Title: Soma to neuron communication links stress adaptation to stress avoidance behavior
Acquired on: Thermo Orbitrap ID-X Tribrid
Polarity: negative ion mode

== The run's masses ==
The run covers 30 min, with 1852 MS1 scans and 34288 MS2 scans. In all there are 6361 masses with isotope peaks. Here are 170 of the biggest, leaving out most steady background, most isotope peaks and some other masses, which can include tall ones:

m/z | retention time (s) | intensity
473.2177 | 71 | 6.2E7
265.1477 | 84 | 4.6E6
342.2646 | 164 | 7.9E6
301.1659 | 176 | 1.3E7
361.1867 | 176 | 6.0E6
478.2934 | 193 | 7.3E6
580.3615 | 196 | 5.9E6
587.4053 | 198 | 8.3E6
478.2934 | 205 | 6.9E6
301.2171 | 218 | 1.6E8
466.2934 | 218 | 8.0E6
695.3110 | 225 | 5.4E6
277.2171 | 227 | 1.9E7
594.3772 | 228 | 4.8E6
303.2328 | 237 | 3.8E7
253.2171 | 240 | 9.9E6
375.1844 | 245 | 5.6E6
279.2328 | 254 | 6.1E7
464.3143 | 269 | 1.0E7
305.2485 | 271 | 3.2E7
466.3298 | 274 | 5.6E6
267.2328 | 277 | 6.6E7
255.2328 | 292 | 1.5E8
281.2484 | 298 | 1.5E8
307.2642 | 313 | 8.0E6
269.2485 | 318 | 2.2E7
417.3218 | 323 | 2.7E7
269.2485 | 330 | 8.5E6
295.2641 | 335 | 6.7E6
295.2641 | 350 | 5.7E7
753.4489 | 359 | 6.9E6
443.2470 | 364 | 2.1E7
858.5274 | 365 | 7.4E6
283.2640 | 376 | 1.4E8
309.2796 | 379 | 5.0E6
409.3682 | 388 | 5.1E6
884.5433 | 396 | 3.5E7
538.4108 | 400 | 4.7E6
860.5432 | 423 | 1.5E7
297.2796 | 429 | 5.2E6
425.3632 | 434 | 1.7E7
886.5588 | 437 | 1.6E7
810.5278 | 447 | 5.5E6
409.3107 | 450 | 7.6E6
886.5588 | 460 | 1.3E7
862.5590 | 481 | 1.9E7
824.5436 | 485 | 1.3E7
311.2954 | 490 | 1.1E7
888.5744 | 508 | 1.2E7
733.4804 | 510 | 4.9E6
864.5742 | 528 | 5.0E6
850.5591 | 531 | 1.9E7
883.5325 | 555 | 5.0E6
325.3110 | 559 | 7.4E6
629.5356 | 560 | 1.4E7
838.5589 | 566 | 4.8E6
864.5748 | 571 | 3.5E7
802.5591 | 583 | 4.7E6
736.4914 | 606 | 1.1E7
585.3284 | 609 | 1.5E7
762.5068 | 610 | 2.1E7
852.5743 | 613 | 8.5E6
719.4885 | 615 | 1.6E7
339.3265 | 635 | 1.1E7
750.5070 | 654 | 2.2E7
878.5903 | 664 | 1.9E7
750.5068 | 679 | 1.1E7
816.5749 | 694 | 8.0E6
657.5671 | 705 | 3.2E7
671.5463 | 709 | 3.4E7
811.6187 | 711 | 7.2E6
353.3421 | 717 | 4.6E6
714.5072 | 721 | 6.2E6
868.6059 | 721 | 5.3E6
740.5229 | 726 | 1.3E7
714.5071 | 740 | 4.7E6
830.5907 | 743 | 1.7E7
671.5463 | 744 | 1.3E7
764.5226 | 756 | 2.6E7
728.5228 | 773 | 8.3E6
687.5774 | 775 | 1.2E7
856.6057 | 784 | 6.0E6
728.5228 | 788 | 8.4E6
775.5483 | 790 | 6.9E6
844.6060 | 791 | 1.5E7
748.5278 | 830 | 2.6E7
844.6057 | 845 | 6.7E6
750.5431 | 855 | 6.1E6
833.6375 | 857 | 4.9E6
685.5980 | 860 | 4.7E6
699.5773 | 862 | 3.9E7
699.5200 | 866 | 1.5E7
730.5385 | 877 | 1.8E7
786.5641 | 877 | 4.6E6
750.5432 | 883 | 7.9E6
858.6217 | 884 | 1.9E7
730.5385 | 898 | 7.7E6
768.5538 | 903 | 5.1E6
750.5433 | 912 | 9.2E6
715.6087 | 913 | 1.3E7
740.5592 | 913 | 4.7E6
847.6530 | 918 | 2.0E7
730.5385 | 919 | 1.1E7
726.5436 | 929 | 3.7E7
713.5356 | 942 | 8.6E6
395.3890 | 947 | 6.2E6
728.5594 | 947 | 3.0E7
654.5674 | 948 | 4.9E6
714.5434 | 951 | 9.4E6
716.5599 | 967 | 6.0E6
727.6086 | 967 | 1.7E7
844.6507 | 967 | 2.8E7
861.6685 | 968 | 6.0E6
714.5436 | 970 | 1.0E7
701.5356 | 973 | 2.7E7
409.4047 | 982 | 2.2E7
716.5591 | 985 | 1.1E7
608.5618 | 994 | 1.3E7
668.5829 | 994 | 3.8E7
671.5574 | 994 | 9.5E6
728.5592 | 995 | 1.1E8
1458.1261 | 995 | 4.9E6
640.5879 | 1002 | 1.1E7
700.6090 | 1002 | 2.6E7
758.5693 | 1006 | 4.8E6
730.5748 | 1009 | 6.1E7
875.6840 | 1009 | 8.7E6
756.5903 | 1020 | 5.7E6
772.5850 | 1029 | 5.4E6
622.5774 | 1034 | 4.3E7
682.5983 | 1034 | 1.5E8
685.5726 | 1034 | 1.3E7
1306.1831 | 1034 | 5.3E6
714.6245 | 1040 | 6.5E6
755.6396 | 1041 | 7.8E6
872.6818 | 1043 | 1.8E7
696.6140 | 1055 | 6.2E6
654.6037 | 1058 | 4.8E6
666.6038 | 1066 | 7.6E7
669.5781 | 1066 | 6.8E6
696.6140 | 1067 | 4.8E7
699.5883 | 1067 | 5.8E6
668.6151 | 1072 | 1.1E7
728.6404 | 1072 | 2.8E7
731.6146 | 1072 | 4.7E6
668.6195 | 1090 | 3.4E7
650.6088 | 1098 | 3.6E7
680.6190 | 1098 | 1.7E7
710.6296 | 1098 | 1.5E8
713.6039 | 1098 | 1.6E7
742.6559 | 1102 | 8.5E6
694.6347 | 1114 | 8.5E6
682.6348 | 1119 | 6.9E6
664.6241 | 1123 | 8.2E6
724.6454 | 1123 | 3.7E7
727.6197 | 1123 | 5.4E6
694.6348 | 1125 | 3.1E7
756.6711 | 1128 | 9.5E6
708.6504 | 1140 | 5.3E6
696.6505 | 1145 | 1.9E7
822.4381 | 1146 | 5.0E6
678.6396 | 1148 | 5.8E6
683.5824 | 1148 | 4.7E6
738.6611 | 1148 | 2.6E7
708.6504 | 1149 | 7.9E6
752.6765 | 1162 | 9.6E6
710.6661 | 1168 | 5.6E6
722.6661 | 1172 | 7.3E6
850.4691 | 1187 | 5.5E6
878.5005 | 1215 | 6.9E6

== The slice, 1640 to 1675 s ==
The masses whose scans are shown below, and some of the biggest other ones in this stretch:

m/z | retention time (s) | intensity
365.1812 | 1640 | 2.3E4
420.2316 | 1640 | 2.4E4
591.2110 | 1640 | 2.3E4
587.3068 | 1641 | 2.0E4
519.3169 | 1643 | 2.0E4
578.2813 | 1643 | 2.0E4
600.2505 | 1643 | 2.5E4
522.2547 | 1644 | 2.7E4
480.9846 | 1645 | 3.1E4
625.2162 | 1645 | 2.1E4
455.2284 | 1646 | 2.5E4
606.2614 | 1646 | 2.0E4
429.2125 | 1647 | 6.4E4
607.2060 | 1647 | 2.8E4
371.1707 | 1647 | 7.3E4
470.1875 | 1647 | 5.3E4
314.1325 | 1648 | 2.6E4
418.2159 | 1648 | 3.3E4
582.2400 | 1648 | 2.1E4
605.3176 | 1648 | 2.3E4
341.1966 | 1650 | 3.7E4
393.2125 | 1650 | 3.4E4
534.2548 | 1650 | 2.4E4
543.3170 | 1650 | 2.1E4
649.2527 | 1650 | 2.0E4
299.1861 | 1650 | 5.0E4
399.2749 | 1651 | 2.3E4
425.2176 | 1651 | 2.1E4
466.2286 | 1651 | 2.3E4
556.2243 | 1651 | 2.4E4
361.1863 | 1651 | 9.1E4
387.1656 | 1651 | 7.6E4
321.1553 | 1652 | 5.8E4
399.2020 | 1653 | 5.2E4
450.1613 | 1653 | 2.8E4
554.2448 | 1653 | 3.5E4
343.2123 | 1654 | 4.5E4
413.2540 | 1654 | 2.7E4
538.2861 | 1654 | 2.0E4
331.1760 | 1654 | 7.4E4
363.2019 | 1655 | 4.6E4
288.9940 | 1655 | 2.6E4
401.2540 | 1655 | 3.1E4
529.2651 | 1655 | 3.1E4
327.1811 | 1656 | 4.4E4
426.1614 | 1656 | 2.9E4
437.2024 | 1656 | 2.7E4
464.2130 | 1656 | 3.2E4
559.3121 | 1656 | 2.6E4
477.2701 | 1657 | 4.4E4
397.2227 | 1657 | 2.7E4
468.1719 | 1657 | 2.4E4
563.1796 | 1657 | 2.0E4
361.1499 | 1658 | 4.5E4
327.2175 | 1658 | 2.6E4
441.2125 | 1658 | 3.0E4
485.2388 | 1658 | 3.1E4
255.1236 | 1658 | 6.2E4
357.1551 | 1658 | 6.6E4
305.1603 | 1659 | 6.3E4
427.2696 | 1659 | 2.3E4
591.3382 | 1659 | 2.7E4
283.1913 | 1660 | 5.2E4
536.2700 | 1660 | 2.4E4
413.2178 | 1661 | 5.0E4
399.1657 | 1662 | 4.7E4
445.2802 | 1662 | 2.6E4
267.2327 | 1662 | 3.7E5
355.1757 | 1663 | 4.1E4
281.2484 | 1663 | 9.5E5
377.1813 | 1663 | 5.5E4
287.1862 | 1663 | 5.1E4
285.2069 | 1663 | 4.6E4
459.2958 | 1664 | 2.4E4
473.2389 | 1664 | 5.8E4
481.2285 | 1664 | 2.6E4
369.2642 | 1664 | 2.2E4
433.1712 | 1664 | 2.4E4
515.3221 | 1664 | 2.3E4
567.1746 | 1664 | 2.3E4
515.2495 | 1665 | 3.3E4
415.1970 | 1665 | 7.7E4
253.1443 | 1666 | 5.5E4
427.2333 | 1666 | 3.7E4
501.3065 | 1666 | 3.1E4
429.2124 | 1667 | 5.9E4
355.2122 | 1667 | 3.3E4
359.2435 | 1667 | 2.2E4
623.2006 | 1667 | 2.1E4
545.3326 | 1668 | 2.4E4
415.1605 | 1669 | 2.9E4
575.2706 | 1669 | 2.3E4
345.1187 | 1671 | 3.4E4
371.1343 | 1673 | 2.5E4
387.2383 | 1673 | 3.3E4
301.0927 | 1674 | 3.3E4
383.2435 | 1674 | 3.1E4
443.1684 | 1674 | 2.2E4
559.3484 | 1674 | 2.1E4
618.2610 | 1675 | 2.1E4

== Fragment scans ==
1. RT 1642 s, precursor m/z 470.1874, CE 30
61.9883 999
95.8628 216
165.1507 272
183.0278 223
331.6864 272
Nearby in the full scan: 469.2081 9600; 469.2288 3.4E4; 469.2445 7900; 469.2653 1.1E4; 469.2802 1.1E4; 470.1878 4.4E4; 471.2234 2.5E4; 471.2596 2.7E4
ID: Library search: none. Ranked ion formulas (unconfirmed): C19H36NO8S2- 0.12.

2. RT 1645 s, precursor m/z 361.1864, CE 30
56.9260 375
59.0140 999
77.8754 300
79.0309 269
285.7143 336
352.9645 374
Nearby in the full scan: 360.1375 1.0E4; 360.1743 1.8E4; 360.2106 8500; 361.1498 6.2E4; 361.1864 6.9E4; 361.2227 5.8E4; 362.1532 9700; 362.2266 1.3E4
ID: The ion is C17H29O8-. This scan alone may not settle the call. Much of the strong signal is not assigned to this ion. The spectrum may be mixed.

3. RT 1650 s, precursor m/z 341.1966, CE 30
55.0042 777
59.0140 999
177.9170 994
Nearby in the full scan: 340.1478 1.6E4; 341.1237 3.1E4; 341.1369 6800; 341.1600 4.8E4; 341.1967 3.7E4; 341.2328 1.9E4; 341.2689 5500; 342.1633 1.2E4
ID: Best ion formula, uncertain: C18H29O6-. The spectrum may be mixed.

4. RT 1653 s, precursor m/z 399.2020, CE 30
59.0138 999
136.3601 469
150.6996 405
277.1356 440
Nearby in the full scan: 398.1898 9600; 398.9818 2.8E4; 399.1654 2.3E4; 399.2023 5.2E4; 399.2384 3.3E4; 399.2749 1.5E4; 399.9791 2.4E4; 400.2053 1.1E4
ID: Best ion formula, uncertain: C20H31O8-. This scan alone may not settle the call. Much of the strong signal is not assigned to this ion. The spectrum may be mixed.

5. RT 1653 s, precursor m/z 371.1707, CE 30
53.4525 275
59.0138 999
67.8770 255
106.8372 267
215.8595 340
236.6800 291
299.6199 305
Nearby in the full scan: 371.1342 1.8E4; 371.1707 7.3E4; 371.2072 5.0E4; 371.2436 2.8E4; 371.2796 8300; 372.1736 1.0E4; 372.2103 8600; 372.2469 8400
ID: The ion is C18H27O8-. This scan alone may not settle the call. Much of the strong signal is not assigned to this ion. The spectrum may be mixed.

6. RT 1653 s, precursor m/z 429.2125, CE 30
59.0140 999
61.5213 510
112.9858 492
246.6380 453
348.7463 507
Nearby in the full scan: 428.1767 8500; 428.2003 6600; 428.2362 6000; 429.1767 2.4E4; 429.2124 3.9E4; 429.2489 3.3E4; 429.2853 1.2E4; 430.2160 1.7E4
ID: Best ion formula, uncertain: C21H33O9-. This scan alone may not settle the call. Much of the strong signal is not assigned to this ion. The spectrum may be mixed.

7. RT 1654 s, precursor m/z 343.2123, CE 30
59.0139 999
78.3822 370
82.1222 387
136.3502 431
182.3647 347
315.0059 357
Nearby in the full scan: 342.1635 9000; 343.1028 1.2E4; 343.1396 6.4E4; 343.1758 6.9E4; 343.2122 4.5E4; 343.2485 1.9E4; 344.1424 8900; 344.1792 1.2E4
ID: The ion is C18H31O6-. This scan alone may not settle the call. Much of the strong signal is not assigned to this ion. The spectrum may be mixed.

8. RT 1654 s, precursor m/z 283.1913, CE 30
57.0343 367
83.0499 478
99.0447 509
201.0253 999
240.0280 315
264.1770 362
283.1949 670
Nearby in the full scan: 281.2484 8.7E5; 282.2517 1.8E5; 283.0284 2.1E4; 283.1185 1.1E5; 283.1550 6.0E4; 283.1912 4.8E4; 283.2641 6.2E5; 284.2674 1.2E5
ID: The ion is C16H27O4-. This scan alone may not settle the call. The spectrum may be mixed.

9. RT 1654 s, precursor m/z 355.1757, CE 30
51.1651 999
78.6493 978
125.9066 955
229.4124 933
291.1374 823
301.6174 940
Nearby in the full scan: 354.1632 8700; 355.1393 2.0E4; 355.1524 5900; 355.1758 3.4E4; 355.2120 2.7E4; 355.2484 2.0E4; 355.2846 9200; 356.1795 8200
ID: Best ion formula, uncertain: C18H27O7-. This ion alone may not settle the call. Much of the strong signal is not assigned to this ion. The spectrum may be mixed.

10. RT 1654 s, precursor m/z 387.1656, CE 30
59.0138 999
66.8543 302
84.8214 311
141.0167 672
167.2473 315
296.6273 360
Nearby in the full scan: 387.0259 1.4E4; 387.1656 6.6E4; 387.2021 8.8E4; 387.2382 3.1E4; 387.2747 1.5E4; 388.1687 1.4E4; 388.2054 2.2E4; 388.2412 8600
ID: The ion is C18H27O9-. This scan alone may not settle the call. Much of the strong signal is not assigned to this ion. The spectrum may be mixed.

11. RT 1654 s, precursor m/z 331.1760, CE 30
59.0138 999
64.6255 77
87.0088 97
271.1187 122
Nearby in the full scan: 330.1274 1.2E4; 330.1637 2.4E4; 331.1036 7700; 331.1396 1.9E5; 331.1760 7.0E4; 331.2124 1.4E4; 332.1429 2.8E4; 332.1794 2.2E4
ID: The ion is C16H27O7-. (p = 0.98) The spectrum may be mixed.
Peak formulas, by exact mass: 59.0138 C2H3O2-; 87.0088 C3H3O3-; 271.1187 C13H19O6- (loss of C3H8O)

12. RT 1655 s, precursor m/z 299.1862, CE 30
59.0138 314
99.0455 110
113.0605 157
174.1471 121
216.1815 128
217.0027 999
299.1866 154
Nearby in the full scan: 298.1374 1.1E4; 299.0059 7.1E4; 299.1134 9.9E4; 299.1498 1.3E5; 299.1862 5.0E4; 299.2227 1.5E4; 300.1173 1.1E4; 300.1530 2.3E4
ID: Best ion formula, uncertain: C16H27O5-. This ion alone may not settle the call. The spectrum may be mixed.

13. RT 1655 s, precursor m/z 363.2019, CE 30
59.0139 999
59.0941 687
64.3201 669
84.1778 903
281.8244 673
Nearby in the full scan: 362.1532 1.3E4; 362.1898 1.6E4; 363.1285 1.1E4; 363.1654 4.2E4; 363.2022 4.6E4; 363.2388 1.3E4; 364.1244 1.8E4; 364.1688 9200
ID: Best ion formula, uncertain: C17H31O8-. This scan alone may not settle the call. Much of the strong signal is not assigned to this ion. The spectrum may be mixed.

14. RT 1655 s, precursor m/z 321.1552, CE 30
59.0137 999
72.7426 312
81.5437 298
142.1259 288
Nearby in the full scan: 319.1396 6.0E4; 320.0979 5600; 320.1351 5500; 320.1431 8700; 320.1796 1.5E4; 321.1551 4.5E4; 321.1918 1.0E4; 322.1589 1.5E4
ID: Best ion formula, uncertain: C14H25O8-. This scan alone may not settle the call. (p = 0.90).
Peak formulas, by exact mass: 59.0137 C2H3O2-

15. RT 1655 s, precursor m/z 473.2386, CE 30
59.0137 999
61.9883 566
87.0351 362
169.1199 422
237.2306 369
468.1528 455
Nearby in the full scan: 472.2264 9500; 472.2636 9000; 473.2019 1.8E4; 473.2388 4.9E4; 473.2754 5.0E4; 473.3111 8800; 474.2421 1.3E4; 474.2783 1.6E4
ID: Best ion formula, uncertain: C23H37O10-. This scan alone may not settle the call. Much of the strong signal is not assigned to this ion. The spectrum may be mixed.

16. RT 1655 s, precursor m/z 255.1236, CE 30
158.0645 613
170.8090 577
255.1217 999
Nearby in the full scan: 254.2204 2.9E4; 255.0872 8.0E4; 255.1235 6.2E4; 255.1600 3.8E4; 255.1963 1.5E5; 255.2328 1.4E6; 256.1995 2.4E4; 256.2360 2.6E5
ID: Best ion formula, uncertain: C13H19O5-. This scan alone may not settle the call. The spectrum may be mixed.

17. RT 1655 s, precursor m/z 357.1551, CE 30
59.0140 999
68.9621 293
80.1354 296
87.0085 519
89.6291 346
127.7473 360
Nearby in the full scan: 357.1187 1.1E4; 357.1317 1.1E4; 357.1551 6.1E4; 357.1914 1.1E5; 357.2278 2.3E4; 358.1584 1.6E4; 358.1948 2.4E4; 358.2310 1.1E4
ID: Best ion formula, uncertain: C17H25O8-. (p = 0.85) The spectrum may be mixed.
Peak formulas, by exact mass: 59.0140 C2H3O2-; 87.0085 C3H3O3-

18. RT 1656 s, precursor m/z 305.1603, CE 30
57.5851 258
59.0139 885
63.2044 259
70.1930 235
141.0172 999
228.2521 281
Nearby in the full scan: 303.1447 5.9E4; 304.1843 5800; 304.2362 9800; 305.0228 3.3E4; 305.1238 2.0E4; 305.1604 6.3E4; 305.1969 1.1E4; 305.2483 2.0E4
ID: The ion is C14H25O7-. This ion alone may not settle the call. Much of the strong signal is not assigned to this ion. The spectrum may be mixed.

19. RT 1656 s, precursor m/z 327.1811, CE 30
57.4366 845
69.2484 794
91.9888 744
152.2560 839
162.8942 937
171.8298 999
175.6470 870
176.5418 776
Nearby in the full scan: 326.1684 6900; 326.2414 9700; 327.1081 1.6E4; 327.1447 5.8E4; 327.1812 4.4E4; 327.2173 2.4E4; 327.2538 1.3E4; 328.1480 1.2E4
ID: Best ion formula, uncertain: C17H27O6-. This scan alone may not settle the call. Much of the strong signal is not assigned to this ion. The spectrum may be mixed.

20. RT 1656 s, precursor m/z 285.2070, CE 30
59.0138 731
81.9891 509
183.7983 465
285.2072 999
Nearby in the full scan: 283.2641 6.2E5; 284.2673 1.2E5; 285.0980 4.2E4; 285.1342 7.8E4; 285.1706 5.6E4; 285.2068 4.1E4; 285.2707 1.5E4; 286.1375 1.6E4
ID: Best ion formula, uncertain: C16H29O4-. The spectrum may be mixed.

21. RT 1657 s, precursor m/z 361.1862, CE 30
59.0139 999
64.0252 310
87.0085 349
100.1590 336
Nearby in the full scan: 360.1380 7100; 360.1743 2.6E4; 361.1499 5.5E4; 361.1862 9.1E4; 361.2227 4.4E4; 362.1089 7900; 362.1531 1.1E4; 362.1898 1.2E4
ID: The ion is C17H29O8-. (p = 0.96) The spectrum may be mixed.
Peak formulas, by exact mass: 59.0139 C2H3O2-; 87.0085 C3H3O3-

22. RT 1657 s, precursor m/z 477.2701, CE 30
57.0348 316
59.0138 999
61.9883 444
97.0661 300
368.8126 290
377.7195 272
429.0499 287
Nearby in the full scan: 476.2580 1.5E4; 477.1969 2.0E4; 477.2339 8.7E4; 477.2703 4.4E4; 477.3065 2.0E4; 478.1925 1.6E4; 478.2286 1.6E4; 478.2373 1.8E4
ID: Best ion formula, uncertain: C23H41O10-. This ion alone may not settle the call. (p = 0.67) The spectrum may be mixed.
Peak formulas, by exact mass: 57.0348 C3H5O-; 59.0138 C2H3O2-; 97.0661 C6H9O-

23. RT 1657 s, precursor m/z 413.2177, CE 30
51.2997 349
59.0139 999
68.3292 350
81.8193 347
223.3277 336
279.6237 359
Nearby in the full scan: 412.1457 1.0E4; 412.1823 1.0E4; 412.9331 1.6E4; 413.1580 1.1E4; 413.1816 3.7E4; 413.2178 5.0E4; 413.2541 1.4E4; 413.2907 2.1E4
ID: Best ion formula, uncertain: C21H33O8-. This scan alone may not settle the call. Much of the strong signal is not assigned to this ion. The spectrum may be mixed.

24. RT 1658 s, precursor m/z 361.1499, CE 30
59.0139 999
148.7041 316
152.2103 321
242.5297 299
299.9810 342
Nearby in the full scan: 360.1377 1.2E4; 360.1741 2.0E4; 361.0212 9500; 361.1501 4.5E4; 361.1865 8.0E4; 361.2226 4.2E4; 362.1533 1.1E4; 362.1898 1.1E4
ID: Best ion formula, uncertain: C16H25O9-. This scan alone may not settle the call. Much of the strong signal is not assigned to this ion. The spectrum may be mixed.

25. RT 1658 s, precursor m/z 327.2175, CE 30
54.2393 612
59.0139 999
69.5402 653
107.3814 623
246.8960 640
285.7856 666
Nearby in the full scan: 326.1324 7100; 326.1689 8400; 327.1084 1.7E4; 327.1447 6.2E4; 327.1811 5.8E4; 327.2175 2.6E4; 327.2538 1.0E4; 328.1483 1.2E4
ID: Best ion formula, uncertain: C18H31O5-. This ion alone may not settle the call. Much of the strong signal is not assigned to this ion. The spectrum may be mixed.

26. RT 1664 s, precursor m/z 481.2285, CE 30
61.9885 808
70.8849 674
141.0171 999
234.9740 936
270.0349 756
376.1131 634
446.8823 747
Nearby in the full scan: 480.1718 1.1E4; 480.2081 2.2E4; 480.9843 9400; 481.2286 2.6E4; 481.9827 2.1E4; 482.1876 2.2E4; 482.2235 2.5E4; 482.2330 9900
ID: Best ion formula, uncertain: C21H37O12-. This ion alone may not settle the call. Much of the strong signal is not assigned to this ion. The spectrum may be mixed.

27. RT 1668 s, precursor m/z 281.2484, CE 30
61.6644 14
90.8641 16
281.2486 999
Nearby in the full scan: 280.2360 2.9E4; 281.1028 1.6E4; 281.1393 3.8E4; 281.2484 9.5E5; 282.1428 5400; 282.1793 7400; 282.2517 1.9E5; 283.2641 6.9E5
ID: Best ion formula, uncertain: C18H33O2-. This scan alone may not settle the call.

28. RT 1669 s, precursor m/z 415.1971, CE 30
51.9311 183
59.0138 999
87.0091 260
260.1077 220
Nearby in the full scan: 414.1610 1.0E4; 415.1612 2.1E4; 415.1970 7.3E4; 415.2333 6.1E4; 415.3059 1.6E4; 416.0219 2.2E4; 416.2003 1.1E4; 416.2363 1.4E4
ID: The ion is C20H31O9-. This scan alone may not settle the call. (p = 0.94) The spectrum may be mixed.
Peak formulas, by exact mass: 59.0138 C2H3O2-; 87.0091 C3H3O3-

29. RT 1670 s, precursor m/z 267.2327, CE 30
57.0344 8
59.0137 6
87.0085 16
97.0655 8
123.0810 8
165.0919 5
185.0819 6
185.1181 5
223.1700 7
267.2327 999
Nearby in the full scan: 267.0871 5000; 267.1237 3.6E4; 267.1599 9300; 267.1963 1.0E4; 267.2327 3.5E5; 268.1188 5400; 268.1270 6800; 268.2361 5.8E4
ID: C17H31O2-; most likely C17H32O2 as [M-H]-. No structure assigned. (p = 0.84).
Peak formulas, by exact mass: 57.0344 C3H5O-; 59.0137 C2H3O2-; 97.0655 C6H9O-; 123.0810 C8H11O-; 223.1700 C14H23O2- (loss of C3H8); 267.2327 precursor

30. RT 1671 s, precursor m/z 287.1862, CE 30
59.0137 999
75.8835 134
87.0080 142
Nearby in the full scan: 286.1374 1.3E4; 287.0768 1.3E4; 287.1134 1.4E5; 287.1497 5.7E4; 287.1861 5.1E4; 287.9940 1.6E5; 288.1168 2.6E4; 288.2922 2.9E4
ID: C15H27O5-; most likely C15H28O5 as [M-H]-. No structure assigned. (p = 0.73) The spectrum may be mixed.
Peak formulas, by exact mass: 59.0137 C2H3O2-; 87.0080 C3H3O3-

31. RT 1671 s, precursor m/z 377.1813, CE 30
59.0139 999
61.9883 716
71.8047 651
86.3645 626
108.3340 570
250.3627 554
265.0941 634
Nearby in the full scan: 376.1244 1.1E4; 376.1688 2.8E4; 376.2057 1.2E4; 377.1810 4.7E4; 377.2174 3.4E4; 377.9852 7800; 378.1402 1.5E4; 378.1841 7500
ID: Best ion formula, uncertain: C17H29O9-. This scan alone may not settle the call. Much of the strong signal is not assigned to this ion. The spectrum may be mixed.

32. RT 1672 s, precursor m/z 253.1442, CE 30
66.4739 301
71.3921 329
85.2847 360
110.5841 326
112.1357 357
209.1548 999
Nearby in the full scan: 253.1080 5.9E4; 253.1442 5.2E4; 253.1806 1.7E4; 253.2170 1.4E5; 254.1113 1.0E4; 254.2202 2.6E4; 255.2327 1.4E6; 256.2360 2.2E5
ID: The ion is C14H21O4-. This scan alone may not settle the call. The spectrum may be mixed.

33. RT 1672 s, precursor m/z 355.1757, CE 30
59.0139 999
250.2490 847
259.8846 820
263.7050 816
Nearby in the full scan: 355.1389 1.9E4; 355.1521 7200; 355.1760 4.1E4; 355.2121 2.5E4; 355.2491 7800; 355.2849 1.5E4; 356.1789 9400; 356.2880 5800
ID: Best ion formula, uncertain: C18H27O7-. This scan alone may not settle the call. Much of the strong signal is not assigned to this ion. The spectrum may be mixed.

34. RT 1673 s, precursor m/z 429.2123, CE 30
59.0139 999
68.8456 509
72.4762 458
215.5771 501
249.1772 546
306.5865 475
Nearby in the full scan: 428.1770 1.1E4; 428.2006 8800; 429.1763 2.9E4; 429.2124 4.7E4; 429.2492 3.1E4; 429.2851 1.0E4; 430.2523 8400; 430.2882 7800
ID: Best ion formula, uncertain: C21H33O9-. This scan alone may not settle the call. Much of the strong signal is not assigned to this ion. The spectrum may be mixed.

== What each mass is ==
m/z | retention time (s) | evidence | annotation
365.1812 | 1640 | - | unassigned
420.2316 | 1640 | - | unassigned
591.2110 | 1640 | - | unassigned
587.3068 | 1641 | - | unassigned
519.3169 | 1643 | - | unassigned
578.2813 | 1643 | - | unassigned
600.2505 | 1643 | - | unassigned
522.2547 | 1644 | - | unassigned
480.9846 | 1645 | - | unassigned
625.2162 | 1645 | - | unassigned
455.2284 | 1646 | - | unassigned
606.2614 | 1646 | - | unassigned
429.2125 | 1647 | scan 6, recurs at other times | tentatively C21H33O9- (the spectrum may be mixed) (perhaps background, or a peak's tail)
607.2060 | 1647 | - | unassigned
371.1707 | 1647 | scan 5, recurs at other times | probably C18H27O8- (the spectrum may be mixed) (perhaps background, or a peak's tail)
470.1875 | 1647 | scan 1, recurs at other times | unassigned (perhaps background, or a peak's tail)
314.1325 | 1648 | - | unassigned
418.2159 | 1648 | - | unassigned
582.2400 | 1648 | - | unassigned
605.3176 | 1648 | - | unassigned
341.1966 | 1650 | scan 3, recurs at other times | tentatively C18H29O6- (the spectrum may be mixed) (perhaps background, or a peak's tail)
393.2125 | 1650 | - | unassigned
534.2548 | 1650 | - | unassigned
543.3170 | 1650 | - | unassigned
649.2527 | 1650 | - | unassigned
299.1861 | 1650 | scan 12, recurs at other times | tentatively C16H27O5- (the spectrum may be mixed) (perhaps background, or a peak's tail)
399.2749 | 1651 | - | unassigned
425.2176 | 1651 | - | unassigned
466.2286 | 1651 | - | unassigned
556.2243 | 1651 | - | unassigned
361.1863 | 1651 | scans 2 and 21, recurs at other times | probably C17H29O8- (the spectrum may be mixed) (perhaps background, or a peak's tail)
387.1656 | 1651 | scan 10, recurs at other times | probably C18H27O9- (the spectrum may be mixed) (perhaps background, or a peak's tail)
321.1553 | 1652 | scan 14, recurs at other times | tentatively C14H25O8- (perhaps background, or a peak's tail)
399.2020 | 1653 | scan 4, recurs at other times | tentatively C20H31O8- (the spectrum may be mixed) (perhaps background, or a peak's tail)
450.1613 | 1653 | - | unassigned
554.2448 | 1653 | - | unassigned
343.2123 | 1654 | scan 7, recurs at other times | probably C18H31O6- (the spectrum may be mixed) (perhaps background, or a peak's tail)
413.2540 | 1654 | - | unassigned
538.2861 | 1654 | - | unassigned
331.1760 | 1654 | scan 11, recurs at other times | C16H27O7- (the spectrum may be mixed) (perhaps background, or a peak's tail)
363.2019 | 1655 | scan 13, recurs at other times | tentatively C17H31O8- (the spectrum may be mixed) (perhaps background, or a peak's tail)
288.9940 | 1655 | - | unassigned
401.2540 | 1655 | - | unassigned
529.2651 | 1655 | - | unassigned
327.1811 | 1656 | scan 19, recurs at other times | tentatively C17H27O6- (the spectrum may be mixed) (perhaps background, or a peak's tail)
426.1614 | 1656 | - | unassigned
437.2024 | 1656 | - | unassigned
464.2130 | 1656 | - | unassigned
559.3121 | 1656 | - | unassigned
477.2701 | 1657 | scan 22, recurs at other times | tentatively C23H41O10- (the spectrum may be mixed) (perhaps background, or a peak's tail)
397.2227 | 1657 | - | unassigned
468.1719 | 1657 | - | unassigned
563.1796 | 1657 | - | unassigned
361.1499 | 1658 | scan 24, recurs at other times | tentatively C16H25O9- (the spectrum may be mixed) (perhaps background, or a peak's tail)
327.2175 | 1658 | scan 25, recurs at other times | tentatively C18H31O5- (the spectrum may be mixed) (perhaps background, or a peak's tail)
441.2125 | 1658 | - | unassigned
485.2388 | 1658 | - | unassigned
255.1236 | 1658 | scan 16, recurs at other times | tentatively C13H19O5- (the spectrum may be mixed) (perhaps background, or a peak's tail)
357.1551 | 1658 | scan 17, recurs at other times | tentatively C17H25O8- (the spectrum may be mixed) (perhaps background, or a peak's tail)
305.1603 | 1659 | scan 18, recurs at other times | probably C14H25O7- (the spectrum may be mixed) (perhaps background, or a peak's tail)
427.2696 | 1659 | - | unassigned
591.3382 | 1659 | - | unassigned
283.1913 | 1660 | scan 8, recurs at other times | probably C16H27O4- (the spectrum may be mixed) (perhaps background, or a peak's tail)
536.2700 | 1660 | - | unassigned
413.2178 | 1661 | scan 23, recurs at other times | tentatively C21H33O8- (the spectrum may be mixed) (perhaps background, or a peak's tail)
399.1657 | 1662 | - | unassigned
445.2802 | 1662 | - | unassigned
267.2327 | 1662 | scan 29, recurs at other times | probably C17H32O2 [M-H]- (perhaps background, or a peak's tail)
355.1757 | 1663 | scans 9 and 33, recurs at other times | tentatively C18H27O7- (the spectrum may be mixed) (perhaps background, or a peak's tail)
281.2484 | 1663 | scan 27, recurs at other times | tentatively C18H33O2- (perhaps background, or a peak's tail)
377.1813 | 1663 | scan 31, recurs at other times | tentatively C17H29O9- (the spectrum may be mixed) (perhaps background, or a peak's tail)
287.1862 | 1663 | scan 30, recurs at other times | probably C15H28O5 [M-H]- (the spectrum may be mixed) (perhaps background, or a peak's tail)
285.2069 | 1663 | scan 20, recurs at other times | tentatively C16H29O4- (the spectrum may be mixed) (perhaps background, or a peak's tail)
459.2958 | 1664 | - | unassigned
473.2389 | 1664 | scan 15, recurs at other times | tentatively C23H37O10- (the spectrum may be mixed) (perhaps background, or a peak's tail)
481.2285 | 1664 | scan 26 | tentatively C21H37O12- (the spectrum may be mixed)
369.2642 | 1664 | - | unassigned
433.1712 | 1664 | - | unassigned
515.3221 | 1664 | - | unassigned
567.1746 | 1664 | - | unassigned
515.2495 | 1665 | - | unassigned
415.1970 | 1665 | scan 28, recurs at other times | probably C20H31O9- (the spectrum may be mixed) (perhaps background, or a peak's tail)
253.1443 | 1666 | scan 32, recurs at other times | probably C14H21O4- (the spectrum may be mixed) (perhaps background, or a peak's tail)
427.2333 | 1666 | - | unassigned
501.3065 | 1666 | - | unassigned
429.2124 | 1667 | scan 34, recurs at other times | tentatively C21H33O9- (the spectrum may be mixed) (perhaps background, or a peak's tail)
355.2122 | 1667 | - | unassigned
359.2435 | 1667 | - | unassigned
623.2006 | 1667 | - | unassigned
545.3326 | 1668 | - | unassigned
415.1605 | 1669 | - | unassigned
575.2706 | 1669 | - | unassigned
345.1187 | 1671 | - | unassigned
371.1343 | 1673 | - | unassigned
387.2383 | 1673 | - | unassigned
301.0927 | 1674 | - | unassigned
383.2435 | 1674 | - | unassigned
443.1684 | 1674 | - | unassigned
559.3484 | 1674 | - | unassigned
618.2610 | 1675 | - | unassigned